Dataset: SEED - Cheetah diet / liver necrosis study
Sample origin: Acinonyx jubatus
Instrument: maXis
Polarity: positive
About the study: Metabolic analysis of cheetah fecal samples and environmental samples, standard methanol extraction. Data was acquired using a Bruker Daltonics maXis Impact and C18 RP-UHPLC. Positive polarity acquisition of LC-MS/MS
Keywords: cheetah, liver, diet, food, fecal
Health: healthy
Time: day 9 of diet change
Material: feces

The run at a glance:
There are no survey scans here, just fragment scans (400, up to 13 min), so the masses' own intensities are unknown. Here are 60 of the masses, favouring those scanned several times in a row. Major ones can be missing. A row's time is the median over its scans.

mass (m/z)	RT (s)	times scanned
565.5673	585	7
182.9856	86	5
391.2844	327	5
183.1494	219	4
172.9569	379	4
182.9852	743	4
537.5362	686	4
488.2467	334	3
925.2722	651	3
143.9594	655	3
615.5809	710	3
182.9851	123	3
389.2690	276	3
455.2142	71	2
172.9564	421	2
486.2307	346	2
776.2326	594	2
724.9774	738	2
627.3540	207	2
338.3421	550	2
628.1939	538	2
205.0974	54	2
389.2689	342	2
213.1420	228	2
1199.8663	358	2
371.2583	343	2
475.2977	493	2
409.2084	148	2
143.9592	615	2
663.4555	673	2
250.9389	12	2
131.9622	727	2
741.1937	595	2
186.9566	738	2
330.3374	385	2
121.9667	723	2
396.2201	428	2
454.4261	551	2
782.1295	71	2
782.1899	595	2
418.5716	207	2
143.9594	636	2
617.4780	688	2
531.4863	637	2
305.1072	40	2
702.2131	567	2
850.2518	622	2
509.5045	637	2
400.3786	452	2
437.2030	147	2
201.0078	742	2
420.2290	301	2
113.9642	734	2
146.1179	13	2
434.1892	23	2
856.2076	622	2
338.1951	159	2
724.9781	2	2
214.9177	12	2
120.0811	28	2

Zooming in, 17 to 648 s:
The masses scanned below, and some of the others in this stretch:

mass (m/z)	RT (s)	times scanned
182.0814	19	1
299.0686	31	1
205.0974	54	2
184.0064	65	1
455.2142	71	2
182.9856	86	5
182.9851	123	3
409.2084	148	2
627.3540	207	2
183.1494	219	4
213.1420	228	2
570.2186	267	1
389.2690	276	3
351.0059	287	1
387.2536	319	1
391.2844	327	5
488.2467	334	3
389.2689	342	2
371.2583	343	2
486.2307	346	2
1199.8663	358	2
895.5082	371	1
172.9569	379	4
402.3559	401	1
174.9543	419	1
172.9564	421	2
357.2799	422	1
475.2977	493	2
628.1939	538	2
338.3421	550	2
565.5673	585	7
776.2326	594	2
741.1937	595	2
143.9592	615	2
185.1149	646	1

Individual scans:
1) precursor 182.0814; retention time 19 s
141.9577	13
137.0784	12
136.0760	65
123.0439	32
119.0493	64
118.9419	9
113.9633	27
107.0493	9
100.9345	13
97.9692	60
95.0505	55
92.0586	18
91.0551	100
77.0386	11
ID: Likely Tyrosine, NC(Cc1ccc(O)cc1)C(=O)O (C9H11NO3, [M+H]+). (p = 0.85). Likely class: Carboxylic acids and derivatives. This scan alone may not settle the call.
Peak assignments:
  m/z 77.0386 C6H5+ phenyl
  m/z 91.0551 C7H7+ benzyl/tropylium
  m/z 107.0493 C7H7O+ hydroxybenzyl
  m/z 119.0493 C8H7O+ (loss of CH5NO2)
  m/z 123.0439 C7H7O2+ (loss of C2H5NO)
  m/z 136.0760 C8H10NO+ tyrosine immonium
Chance of each structure for C9H11NO3 [M+H]+:
  Tyrosine, NC(Cc1ccc(O)cc1)C(=O)O (0.85)
  not listed (0.15)

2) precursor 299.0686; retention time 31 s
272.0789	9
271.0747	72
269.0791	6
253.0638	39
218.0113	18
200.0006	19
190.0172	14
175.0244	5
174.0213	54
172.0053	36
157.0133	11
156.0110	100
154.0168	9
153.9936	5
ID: Likely iron adduct ion: FeC11H19N2O4+. (p = 0.75)

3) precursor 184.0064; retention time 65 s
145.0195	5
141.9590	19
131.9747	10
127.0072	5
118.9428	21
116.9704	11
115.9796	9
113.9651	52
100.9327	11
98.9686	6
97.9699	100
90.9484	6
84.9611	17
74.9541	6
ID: Reads as inorganic or metal-containing ion. (p = 0.80)

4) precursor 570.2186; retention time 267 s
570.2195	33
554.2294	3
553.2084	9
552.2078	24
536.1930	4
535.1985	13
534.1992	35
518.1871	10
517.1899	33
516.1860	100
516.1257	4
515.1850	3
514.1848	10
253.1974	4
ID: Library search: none. Formula: undetermined. Neutral losses: H2O to 552.2078, 2 H2O to 534.1992.

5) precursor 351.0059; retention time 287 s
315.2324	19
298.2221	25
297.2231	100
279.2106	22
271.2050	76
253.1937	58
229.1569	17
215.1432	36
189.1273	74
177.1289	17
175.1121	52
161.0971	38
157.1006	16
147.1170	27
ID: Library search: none. Formula: undetermined. By mass alone: 147.1170 C11H15+.

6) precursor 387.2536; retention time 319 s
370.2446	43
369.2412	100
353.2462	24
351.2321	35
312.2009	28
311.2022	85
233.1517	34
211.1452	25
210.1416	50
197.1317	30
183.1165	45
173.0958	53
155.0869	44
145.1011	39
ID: Composition C24H35O4+; not identified further. This scan alone may not settle the call. (p = 0.98).
Peak assignments:
  m/z 145.1011 C11H13+
  m/z 155.0869 C12H11+
  m/z 173.0958 C12H13O+
  m/z 183.1165 C14H15+
  m/z 210.1416 C16H18+•
  m/z 311.2022 C21H27O2+ (loss of C3H8O2)
  m/z 351.2321 C24H31O2+ (loss of 2 H2O)

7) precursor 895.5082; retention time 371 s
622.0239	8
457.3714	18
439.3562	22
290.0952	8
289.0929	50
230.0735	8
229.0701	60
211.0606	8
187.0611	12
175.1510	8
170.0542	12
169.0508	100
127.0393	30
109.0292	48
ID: Likely formula C47H74O16 ([M+H]+, ion C47H75O16+). (p = 0.80). Likely class: Prenol lipids.
Peak assignments:
  m/z 109.0292 C6H5O2+
  m/z 127.0393 C6H7O3+
  m/z 169.0508 C8H9O4+
  m/z 187.0611 C8H11O5+
  m/z 211.0606 C10H11O5+
  m/z 289.0929 C12H17O8+

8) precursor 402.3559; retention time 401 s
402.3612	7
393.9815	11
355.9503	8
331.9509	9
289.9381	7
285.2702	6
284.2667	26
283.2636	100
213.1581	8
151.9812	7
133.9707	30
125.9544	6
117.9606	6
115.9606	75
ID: Tentative composition C23H48NO4+. This scan alone may not settle the call. Some main peaks are unassigned, so the spectrum may be mixed.

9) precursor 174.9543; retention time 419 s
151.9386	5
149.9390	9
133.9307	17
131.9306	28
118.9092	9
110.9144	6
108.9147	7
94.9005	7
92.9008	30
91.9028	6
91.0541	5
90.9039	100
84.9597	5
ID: Reads as inorganic or metal-containing ion. (p = 0.80)

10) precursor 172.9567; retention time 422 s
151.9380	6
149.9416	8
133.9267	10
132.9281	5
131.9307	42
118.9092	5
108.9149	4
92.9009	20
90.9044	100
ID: Reads as inorganic or metal-containing ion. (p = 0.80)

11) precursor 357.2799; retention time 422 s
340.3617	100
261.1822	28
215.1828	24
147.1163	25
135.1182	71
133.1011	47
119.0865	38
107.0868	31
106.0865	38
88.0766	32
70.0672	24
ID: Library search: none. Formula: undetermined. By mass alone: 133.1011 C10H13+, 119.0865 C9H11+, 106.0865 C4H12NO2+, 88.0766 C4H10NO+.

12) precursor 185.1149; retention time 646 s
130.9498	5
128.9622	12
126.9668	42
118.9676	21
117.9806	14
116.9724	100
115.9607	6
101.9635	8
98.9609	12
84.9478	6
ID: Reads as inorganic or metal-containing ion. (p = 0.80)

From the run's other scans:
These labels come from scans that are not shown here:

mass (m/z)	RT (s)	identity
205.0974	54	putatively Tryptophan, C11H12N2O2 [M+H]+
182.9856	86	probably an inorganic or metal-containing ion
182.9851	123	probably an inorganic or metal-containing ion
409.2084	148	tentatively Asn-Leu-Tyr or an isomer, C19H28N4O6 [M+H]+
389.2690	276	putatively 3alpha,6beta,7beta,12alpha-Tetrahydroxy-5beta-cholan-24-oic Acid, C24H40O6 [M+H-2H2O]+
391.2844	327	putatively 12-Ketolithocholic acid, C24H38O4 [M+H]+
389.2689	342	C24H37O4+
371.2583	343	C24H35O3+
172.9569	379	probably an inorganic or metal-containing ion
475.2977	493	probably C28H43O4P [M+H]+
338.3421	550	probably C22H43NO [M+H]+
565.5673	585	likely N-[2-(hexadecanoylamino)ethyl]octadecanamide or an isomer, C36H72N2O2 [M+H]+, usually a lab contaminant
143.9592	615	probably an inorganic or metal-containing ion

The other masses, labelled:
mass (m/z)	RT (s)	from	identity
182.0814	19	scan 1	likely Tyrosine, C9H11NO3 [M+H]+
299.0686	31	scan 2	probably an iron adduct ion
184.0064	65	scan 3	probably an inorganic or metal-containing ion
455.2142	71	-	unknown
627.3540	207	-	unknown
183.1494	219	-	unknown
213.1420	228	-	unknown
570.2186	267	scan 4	unknown
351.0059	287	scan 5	unknown
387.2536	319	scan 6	probably C24H35O4+
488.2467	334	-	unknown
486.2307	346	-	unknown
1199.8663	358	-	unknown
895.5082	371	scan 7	probably C47H74O16 [M+H]+
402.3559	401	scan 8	tentatively C23H48NO4+ (the spectrum may be mixed)
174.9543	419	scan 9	probably an inorganic or metal-containing ion
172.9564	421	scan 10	probably an inorganic or metal-containing ion
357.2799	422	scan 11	unknown
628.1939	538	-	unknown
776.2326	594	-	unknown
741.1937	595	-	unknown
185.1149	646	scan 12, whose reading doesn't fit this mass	unknown